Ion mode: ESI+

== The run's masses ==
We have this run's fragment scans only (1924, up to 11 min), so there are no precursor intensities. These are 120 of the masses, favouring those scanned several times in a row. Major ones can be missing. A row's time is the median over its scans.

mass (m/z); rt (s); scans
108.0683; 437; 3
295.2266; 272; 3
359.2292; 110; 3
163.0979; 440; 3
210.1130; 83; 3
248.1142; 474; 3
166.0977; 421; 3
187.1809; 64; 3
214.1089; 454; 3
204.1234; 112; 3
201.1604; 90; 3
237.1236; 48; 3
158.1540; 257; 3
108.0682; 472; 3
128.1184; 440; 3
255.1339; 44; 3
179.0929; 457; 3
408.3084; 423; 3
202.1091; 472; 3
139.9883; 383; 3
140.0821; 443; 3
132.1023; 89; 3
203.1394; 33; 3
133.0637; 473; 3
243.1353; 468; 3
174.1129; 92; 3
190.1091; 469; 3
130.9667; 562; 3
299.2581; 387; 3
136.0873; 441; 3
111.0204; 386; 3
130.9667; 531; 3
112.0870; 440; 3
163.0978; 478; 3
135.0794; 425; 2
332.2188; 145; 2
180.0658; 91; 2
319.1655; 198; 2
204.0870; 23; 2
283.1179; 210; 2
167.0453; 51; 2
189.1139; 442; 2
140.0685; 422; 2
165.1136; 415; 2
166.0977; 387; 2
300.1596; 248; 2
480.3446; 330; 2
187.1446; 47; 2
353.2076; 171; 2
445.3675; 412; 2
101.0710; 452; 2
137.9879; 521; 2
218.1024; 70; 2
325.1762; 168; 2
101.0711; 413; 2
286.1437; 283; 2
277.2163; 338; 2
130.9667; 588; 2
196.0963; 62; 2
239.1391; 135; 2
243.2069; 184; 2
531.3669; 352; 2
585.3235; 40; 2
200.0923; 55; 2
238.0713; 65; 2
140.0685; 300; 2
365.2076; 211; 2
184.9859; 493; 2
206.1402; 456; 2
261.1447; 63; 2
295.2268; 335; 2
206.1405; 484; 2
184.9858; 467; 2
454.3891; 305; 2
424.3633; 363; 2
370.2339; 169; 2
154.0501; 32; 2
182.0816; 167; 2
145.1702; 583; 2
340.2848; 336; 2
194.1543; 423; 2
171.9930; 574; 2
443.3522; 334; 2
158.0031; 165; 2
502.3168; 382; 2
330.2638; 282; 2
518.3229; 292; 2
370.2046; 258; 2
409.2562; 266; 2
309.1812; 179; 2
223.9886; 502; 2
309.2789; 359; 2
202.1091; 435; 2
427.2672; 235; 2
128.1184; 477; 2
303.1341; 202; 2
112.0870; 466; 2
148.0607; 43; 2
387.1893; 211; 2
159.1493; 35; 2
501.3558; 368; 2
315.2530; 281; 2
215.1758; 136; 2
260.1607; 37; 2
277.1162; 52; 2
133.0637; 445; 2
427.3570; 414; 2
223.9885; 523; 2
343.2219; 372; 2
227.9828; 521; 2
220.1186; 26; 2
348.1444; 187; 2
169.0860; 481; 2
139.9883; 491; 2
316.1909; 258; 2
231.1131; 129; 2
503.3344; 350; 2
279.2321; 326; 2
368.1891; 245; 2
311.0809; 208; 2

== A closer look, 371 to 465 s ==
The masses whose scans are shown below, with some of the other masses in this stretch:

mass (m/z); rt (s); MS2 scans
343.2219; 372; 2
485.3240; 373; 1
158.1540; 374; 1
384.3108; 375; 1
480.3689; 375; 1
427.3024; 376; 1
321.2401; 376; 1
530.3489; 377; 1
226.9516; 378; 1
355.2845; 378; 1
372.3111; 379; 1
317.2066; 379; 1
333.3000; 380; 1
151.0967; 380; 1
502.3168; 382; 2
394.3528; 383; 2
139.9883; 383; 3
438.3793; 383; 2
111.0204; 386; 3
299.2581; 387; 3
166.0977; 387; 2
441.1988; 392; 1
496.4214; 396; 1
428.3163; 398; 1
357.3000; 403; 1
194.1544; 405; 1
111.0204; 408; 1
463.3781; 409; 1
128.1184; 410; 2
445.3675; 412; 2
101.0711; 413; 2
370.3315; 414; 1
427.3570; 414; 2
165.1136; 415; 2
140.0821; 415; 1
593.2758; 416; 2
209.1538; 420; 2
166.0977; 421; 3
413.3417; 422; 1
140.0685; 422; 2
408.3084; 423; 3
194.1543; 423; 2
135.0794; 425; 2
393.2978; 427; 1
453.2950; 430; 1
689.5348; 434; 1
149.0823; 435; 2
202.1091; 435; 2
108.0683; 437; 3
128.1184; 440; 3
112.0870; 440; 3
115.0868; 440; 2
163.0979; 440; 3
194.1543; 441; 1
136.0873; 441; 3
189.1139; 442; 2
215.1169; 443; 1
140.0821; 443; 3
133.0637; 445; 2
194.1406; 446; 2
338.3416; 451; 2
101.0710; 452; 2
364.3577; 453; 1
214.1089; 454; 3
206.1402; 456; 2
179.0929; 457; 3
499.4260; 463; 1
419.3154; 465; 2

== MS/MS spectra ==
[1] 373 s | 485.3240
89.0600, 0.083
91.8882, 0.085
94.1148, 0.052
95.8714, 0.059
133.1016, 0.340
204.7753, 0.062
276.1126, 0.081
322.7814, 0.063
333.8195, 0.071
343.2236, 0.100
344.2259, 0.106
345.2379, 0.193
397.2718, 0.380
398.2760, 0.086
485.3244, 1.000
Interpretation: Ion formula probably C28H46NaO5+. This ion alone may not settle the call.

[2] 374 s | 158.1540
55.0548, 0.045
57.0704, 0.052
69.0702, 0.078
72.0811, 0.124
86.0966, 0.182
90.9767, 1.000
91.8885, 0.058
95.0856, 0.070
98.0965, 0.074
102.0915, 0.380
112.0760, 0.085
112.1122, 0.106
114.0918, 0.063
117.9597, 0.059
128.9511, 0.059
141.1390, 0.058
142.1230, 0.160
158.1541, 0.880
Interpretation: Ion C9H20NO+, likely [M+H]+ of C9H19NO; structure open.

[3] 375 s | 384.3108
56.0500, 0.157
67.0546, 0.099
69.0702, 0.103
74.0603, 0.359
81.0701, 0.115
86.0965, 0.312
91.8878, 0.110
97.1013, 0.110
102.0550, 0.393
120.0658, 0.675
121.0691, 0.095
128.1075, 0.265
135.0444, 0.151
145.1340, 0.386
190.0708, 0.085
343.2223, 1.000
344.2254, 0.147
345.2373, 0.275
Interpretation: The ion is C22H42NO4+. (p = 0.99).
Fragment ions:
- m/z 56.0500 C3H6N+
- m/z 67.0546 C5H7+
- m/z 69.0702 C5H9+
- m/z 74.0603 C3H8NO+
- m/z 81.0701 C6H9+
- m/z 86.0965 C5H12N+
- m/z 97.1013 C7H13+
- m/z 102.0550 C4H8NO2+
- m/z 120.0658 C4H10NO3+
- m/z 128.1075 C7H14NO+
- m/z 135.0444 C8H7O2+

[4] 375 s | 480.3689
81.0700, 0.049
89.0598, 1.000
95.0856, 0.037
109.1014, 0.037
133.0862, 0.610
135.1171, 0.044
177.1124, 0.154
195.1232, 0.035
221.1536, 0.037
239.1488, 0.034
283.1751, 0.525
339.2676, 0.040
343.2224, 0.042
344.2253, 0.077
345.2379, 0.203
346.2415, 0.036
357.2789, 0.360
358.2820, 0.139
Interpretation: Ion C28H50NO5+, likely [M+NH4]+ of C28H46O5; structure open. (p = 0.89). Class: Steroids and steroid derivatives.
Fragment ions:
- m/z 81.0700 C6H9+
- m/z 135.1171 C10H15+
Ranked candidates for C28H46O5 [M+NH4]+:
- CC(CCC(=O)OCC=CCO)C1CCC2C3CCC4CC(O)CCC4(C)C3CC(O)C12C: 25%
- CC(CCC(=O)OCC=CCO)C1CCC2C3C(O)CC4CC(O)CCC4(C)C3CCC12C: 10%
- CC(CCC(=O)OCC=CCO)C1CCC2C3CC(O)C4CC(O)CCC4(C)C3CCC12C: 8%
- something else: 57%

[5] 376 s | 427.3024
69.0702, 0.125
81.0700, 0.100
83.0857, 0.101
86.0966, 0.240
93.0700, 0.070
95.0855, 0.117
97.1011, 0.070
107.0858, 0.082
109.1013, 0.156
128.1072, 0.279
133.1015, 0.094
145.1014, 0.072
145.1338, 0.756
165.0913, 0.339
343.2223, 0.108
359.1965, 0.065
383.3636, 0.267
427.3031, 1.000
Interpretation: Fragments with one fitting formula: 145.1338 C7H17N2O+, 145.1014 C11H13+, 133.1015 C10H13+, 128.1072 C7H14NO+, 109.1013 C8H13+, 107.0858 C8H11+, 97.1011 C7H13+, 95.0855 C7H11+, 93.0700 C7H9+, 86.0966 C5H12N+, 83.0857 C6H11+, 81.0700 C6H9+, 69.0702 C5H9+. Commonly read as 86.0966 (leucine or isoleucine immonium), though other structures fit. Tentative formulas, best first: C20H39N6O4+ 0.11. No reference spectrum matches.

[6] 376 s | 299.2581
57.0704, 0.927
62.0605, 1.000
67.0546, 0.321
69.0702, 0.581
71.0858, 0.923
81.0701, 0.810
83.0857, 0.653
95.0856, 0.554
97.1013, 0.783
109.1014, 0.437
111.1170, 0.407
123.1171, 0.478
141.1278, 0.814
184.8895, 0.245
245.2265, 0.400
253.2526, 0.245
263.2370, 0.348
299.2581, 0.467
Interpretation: The ion is C18H35O3+. (p = 1.00).
Fragment ions:
- m/z 57.0704 C4H9+
- m/z 67.0546 C5H7+
- m/z 69.0702 C5H9+
- m/z 71.0858 C5H11+
- m/z 81.0701 C6H9+
- m/z 83.0857 C6H11+
- m/z 95.0856 C7H11+
- m/z 97.1013 C7H13+
- m/z 109.1014 C8H13+
- m/z 111.1170 C8H15+
- m/z 123.1171 C9H15+
- m/z 141.1278 C9H17O+
- m/z 245.2265 C18H29+
- m/z 253.2526 C17H33O+
- m/z 263.2370 C18H31O+
- m/z 299.2581 C18H35O3+ precursor
Ranked candidates for C18H34O3 [M+H]+:
- 10-Oxooctadecanoic acid, CCCCCCCCC(=O)CCCCCCCCC(=O)O: 12%
- FA 18:1+1O, CCCCCCCCC1OC1CCCCCCCC(=O)O: 7%
- something else: 81%

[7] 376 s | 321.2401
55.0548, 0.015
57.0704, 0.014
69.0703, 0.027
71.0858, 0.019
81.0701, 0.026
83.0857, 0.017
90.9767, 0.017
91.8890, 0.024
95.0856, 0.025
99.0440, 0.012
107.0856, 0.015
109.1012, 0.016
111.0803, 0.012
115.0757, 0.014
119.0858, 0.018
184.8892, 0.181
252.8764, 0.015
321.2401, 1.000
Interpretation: Ion formula probably C18H34NaO3+. This scan alone may not settle the call.

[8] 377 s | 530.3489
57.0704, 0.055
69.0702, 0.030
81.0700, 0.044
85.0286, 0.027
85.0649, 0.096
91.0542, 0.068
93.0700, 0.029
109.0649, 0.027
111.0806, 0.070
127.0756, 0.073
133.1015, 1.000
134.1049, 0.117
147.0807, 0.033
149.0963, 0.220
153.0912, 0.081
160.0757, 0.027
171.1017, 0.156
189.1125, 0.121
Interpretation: Ion C31H48NO6+, likely [M+NH4]+ of C31H44O6; structure open. (p = 0.89).
Fragment ions:
- m/z 57.0704 C4H9+
- m/z 81.0700 C6H9+
- m/z 85.0649 C5H9O+
- m/z 91.0542 C7H7+
- m/z 111.0806 C7H11O+
- m/z 127.0756 C7H11O2+
- m/z 133.1015 C10H13+
- m/z 149.0963 C10H13O+
- m/z 153.0912 C9H13O2+
- m/z 171.1017 C9H15O3+
- m/z 189.1125 C9H17O4+

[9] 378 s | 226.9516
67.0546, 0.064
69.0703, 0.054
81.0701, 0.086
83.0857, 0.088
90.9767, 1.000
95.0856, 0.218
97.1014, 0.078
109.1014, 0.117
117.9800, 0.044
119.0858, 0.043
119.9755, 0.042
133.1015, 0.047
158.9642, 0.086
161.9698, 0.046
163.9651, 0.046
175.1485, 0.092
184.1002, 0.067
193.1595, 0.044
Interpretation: Reads as salt cluster ion. (p = 0.95)

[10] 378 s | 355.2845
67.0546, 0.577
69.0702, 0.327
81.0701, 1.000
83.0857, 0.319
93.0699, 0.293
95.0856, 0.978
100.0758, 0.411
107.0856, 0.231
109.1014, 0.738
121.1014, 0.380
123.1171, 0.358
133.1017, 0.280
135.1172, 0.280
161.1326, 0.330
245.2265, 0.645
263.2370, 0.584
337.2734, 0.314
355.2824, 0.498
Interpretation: Ion C21H39O4+, likely [M+H]+ of C21H38O4; structure open. (p = 0.96).
Fragment ions:
- m/z 67.0546 C5H7+
- m/z 69.0702 C5H9+
- m/z 81.0701 C6H9+
- m/z 83.0857 C6H11+
- m/z 93.0699 C7H9+
- m/z 95.0856 C7H11+
- m/z 107.0856 C8H11+
- m/z 109.1014 C8H13+
- m/z 121.1014 C9H13+
- m/z 123.1171 C9H15+
- m/z 133.1017 C10H13+
- m/z 135.1172 C10H15+
- m/z 161.1326 C12H17+
- m/z 245.2265 C18H29+
- m/z 263.2370 C18H31O+
- m/z 337.2734 C21H37O3+
- m/z 355.2824 C21H39O4+ precursor

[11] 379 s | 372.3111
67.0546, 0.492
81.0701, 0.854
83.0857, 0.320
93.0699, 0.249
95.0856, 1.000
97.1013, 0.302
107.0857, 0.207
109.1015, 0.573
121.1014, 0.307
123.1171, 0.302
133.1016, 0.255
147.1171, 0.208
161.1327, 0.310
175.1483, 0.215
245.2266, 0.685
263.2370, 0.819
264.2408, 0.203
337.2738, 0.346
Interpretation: Elutes with scan 10, and the two masses fit one molecule, C21H38O4, as [M+H]+ there and [M+NH4]+ here. MG 18:2, C21H38O4, [M+NH4]+ (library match). The chain is known only by its carbons and double bonds.
Fragment ions:
- m/z 81.0701 C6H9+
- m/z 83.0857 C6H11+
- m/z 93.0699 C7H9+
- m/z 95.0856 C7H11+
- m/z 97.1013 C7H13+
- m/z 107.0857 C8H11+
- m/z 109.1015 C8H13+
- m/z 121.1014 C9H13+
- m/z 123.1171 C9H15+
- m/z 133.1016 C10H13+
- m/z 147.1171 C11H15+
- m/z 161.1327 C12H17+
- m/z 175.1483 C13H19+
- m/z 245.2266 C18H29+
- m/z 263.2370 C18H31O+
- m/z 337.2738 C21H37O3+

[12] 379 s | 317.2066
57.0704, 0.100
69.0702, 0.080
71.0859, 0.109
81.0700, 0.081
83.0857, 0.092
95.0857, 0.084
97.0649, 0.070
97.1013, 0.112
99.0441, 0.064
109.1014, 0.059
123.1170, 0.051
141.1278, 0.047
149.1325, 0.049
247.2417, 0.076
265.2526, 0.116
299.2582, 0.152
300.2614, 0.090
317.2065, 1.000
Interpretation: Ion formula probably C15H29N2O5+. This spectrum alone may not be enough to confirm it. (p = 0.70).
Fragment ions:
- m/z 57.0704 C4H9+
- m/z 69.0702 C5H9+
- m/z 71.0859 C5H11+
- m/z 81.0700 C6H9+
- m/z 83.0857 C6H11+
- m/z 95.0857 C7H11+
- m/z 97.0649 C6H9O+
- m/z 97.1013 C7H13+
- m/z 99.0441 C5H7O2+
- m/z 109.1014 C8H13+
- m/z 123.1170 C9H15+
- m/z 141.1278 C9H17O+
- m/z 149.1325 C11H17+
- m/z 317.2065 C15H29N2O5+ precursor

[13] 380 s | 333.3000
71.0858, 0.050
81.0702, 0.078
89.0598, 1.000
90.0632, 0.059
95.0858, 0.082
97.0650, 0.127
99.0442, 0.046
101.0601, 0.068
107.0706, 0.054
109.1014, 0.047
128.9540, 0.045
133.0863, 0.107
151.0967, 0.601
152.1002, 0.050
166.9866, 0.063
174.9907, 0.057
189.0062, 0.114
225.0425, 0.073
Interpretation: Tentatively 2-[2-(2-tridecoxyethoxy)ethoxy]ethanol, CCCCCCCCCCCCCOCCOCCOCCO or a related isomer (C19H40O4, [M+H]+). (p = 0.62).
Fragment ions:
- m/z 71.0858 C5H11+
- m/z 81.0702 C6H9+
- m/z 95.0858 C7H11+
- m/z 97.0650 C6H9O+
- m/z 99.0442 C5H7O2+
- m/z 101.0601 C5H9O2+
- m/z 107.0706 C4H11O3+
- m/z 109.1014 C8H13+
- m/z 151.0967 C6H15O4+

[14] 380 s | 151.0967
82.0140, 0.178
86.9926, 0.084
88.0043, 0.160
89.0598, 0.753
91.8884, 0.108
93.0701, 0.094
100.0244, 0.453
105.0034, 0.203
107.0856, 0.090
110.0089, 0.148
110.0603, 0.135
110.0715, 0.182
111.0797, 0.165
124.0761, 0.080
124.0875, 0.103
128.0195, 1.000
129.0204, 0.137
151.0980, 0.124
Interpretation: The ion is C6H15O4+. Possibly formed in the source. Much of the strong signal is not assigned to this ion.

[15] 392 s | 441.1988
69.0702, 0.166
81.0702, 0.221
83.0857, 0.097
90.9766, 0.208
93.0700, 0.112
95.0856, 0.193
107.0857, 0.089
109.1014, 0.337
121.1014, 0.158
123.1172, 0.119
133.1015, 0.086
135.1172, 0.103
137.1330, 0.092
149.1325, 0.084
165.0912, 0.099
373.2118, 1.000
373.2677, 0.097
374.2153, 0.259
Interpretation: Fragments with one fitting formula: 149.1325 C11H17+, 137.1330 C10H17+, 135.1172 C10H15+, 133.1015 C10H13+, 123.1172 C9H15+, 121.1014 C9H13+, 109.1014 C8H13+, 107.0857 C8H11+, 95.0856 C7H11+, 93.0700 C7H9+, 83.0857 C6H11+, 81.0702 C6H9+, 69.0702 C5H9+. No confident formula. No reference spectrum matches.

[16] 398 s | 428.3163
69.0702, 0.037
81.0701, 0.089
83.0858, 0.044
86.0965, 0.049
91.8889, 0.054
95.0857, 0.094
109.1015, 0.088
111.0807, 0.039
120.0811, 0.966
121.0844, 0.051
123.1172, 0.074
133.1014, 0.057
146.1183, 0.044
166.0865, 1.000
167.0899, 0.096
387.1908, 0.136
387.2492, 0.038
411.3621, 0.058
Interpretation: Ion C27H42NO3+, likely [M+H]+ of C27H41NO3; structure open. (p = 0.92). Class: Carboxylic acids and derivatives.
Fragment ions:
- m/z 81.0701 C6H9+
- m/z 83.0858 C6H11+
- m/z 86.0965 C5H12N+
- m/z 95.0857 C7H11+
- m/z 109.1015 C8H13+
- m/z 120.0811 C8H10N+
- m/z 123.1172 C9H15+
- m/z 133.1014 C10H13+
- m/z 146.1183 C7H16NO2+
- m/z 166.0865 C9H12NO2+

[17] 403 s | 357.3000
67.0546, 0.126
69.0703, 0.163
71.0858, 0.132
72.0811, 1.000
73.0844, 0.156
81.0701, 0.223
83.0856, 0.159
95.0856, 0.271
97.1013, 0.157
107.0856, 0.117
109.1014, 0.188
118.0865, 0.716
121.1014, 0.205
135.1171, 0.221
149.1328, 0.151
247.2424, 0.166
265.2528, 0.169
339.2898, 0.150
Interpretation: The ion is C21H41O4+. (p = 1.00). Class: Glycerolipids.
Fragment ions:
- m/z 67.0546 C5H7+
- m/z 69.0703 C5H9+
- m/z 71.0858 C5H11+
- m/z 81.0701 C6H9+
- m/z 83.0856 C6H11+
- m/z 95.0856 C7H11+
- m/z 97.1013 C7H13+
- m/z 107.0856 C8H11+
- m/z 109.1014 C8H13+
- m/z 121.1014 C9H13+
- m/z 135.1171 C10H15+
- m/z 149.1328 C11H17+
- m/z 247.2424 C18H31+
- m/z 265.2528 C18H33O+
- m/z 339.2898 C21H39O3+

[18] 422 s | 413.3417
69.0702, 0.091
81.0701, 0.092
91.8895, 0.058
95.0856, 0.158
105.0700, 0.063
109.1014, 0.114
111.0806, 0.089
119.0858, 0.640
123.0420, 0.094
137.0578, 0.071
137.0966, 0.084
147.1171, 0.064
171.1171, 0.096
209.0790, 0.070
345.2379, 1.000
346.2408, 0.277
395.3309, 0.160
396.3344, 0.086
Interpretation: Ion C28H45O2+, likely [M+H]+ of C28H44O2; structure open. Much of the strong signal is not assigned to this ion.

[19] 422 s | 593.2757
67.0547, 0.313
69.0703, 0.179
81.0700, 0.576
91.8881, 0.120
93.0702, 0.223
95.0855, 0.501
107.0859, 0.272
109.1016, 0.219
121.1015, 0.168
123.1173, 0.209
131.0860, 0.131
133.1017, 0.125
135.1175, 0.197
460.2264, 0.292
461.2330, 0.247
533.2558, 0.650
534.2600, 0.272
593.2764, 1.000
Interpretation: Ion formula probably C35H37N4O5+. (p = 0.70).
Fragment ions:
- m/z 67.0547 C5H7+
- m/z 69.0703 C5H9+
- m/z 81.0700 C6H9+
- m/z 93.0702 C7H9+
- m/z 95.0855 C7H11+
- m/z 107.0859 C8H11+
- m/z 109.1016 C8H13+
- m/z 121.1015 C9H13+
- m/z 123.1173 C9H15+
- m/z 131.0860 C10H11+
- m/z 133.1017 C10H13+
- m/z 135.1175 C10H15+
- m/z 533.2558 C33H33N4O3+
- m/z 593.2764 C35H37N4O5+ precursor

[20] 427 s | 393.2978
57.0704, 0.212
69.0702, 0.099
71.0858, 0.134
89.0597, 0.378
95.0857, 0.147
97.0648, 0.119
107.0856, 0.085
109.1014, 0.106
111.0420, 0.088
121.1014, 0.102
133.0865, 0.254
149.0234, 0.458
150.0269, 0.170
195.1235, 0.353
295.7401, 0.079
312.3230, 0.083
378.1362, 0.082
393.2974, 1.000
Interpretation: Ion formula probably C22H42NaO4+. (p = 0.80).
Fragment ions:
- m/z 57.0704 C4H9+
- m/z 69.0702 C5H9+
- m/z 71.0858 C5H11+
- m/z 95.0857 C7H11+
- m/z 97.0648 C6H9O+
- m/z 107.0856 C8H11+
- m/z 109.1014 C8H13+
- m/z 111.0420 C4H8NaO2+
- m/z 121.1014 C9H13+
- m/z 393.2974 C22H42NaO4+ precursor

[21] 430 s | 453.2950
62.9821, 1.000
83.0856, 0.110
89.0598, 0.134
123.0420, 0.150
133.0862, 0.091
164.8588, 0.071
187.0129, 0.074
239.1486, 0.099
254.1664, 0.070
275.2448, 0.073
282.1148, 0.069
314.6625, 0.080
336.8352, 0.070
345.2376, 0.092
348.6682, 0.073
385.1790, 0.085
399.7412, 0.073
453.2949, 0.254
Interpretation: Fragments with one fitting formula: 133.0862 C6H13O3+, 89.0598 C4H9O2+, 83.0856 C6H11+. No confident formula. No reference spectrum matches.

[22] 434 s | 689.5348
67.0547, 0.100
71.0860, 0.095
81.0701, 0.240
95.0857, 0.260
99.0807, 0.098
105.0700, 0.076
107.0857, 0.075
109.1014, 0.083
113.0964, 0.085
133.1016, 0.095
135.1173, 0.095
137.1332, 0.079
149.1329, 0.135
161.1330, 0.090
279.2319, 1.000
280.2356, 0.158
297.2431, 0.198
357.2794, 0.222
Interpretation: Tentative formulas, best first: C42H73O7+ 0.88. The first would be C42H72O7 as [M+H]+. Under C42H73O7+: peaks explained: 357.2794 C24H37O2+, 297.2431 C18H33O3+, 279.2319 C18H31O2+, 161.1330 C12H17+, 149.1329 C11H17+, 137.1332 C10H17+, 135.1173 C10H15+, 133.1016 C10H13+, 113.0964 C7H13O+, 109.1014 C8H13+, 107.0857 C8H11+, 105.0700 C8H9+, 99.0807 C6H11O+, 95.0857 C7H11+, 81.0701 C6H9+, 71.0860 C5H11+, 67.0547 C5H7+. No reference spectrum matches.

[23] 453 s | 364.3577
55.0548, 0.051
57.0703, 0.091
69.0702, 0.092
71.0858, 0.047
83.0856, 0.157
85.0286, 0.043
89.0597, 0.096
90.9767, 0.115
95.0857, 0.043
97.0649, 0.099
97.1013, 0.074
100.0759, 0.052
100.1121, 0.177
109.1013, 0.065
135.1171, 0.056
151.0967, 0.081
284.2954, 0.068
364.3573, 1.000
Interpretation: The ion is C24H46NO+. This scan alone may not settle the call. (p = 0.98).
Fragment ions:
- m/z 55.0548 C4H7+
- m/z 57.0703 C4H9+
- m/z 69.0702 C5H9+
- m/z 71.0858 C5H11+
- m/z 83.0856 C6H11+
- m/z 95.0857 C7H11+
- m/z 97.0649 C6H9O+
- m/z 97.1013 C7H13+
- m/z 100.0759 C5H10NO+
- m/z 100.1121 C6H14N+
- m/z 109.1013 C8H13+
- m/z 135.1171 C10H15+
- m/z 284.2954 C18H38NO+
- m/z 364.3573 C24H46NO+ precursor

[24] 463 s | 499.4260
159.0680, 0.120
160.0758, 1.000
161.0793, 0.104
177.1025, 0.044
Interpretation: Likely N-behenoyl-5-hydroxytryptamide, CCCCCCCCCCCCCCCCCCCCCC(=O)NCCc1c[nH]c2ccc(O)cc12 or a close isomer (C32H54N2O2, [M+H]+). (p = 0.88).
Fragment ions:
- m/z 159.0680 C10H9NO+•
- m/z 160.0758 C10H10NO+
- m/z 177.1025 C10H13N2O+

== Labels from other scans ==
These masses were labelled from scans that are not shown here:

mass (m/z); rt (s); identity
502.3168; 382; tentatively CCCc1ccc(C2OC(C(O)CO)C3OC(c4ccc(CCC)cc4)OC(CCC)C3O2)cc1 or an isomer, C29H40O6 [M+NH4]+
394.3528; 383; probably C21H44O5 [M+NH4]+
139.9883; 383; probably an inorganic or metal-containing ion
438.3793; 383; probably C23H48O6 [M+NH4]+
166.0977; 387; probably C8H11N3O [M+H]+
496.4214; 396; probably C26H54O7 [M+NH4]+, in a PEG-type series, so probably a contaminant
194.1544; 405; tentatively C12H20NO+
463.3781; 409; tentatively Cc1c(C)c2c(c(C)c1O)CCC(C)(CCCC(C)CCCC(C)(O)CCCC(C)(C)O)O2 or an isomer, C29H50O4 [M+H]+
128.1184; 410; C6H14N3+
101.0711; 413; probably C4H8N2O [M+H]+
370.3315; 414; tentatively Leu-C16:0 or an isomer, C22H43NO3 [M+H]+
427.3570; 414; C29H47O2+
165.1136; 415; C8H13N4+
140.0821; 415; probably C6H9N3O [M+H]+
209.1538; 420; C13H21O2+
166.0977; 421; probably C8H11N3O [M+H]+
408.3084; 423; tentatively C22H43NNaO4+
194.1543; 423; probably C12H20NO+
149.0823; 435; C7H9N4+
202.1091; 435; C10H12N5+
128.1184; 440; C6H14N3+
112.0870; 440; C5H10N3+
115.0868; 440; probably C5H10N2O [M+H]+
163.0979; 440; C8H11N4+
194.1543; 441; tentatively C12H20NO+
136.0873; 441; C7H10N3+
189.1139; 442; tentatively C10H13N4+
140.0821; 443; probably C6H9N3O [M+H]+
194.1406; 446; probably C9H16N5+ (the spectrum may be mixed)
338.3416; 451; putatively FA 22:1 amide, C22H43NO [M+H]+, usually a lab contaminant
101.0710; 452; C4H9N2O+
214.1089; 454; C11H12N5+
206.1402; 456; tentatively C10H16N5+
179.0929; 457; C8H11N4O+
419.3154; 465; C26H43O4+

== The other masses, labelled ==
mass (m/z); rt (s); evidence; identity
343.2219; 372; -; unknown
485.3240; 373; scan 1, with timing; probably [M+Na]+ of the molecule that gives 480.3689 (C28H46O5)
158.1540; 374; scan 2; probably C9H19NO [M+H]+
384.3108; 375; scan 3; C22H42NO4+
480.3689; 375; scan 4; probably C28H46O5 [M+NH4]+
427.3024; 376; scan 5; unknown
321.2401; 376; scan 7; tentatively C18H34NaO3+
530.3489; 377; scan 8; probably C31H44O6 [M+NH4]+
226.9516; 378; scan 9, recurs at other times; probably a salt cluster ion (perhaps background, or a peak's tail)
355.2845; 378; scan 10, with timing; probably [M+H]+ of the molecule that gives 372.3111 (putatively MG 18:2)
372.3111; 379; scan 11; putatively MG 18:2, C21H38O4 [M+NH4]+
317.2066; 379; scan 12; tentatively C15H29N2O5+
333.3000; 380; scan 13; tentatively 2-[2-(2-tridecoxyethoxy)ethoxy]ethanol or an isomer, C19H40O4 [M+H]+, usually a lab contaminant
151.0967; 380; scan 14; probably C6H15O4+ (the spectrum may be mixed)
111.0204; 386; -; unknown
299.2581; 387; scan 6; C18H35O3+
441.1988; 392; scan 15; unknown
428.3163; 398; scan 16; probably C27H41NO3 [M+H]+
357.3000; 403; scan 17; C21H41O4+
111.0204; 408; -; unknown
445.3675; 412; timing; probably [M+H-H2O]+ of the molecule that gives 463.3781 (C29H50O4)
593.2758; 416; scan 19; tentatively C35H37N4O5+
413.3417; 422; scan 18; probably C28H44O2 [M+H]+ (the spectrum may be mixed)
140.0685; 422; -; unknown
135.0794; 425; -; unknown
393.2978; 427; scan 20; tentatively C22H42NaO4+
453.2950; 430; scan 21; unknown
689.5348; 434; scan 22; unknown
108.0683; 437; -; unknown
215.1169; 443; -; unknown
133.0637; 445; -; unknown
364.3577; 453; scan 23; probably C24H46NO+
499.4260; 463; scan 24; likely N-behenoyl-5-hydroxytryptamide or an isomer, C32H54N2O2 [M+H]+

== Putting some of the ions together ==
- At 375 s, 2 masses probably come from one molecule, C28H46O5: 480.3689 [M+NH4]+ and 485.3240 [M+Na]+.
- At 379 s, 2 masses probably come from one molecule, putatively MG 18:2 (C21H38O4): 372.3111 [M+NH4]+ and 355.2845 [M+H]+.
- At 409 s, 2 masses probably come from one molecule, tentatively Cc1c(C)c2c(c(C)c1O)CCC(C)(CCCC(C)CCCC(C)(O)CCCC(C)(C)O)O2 or an isomer (C29H50O4): 463.3781 [M+H]+ and 445.3675 [M+H-H2O]+.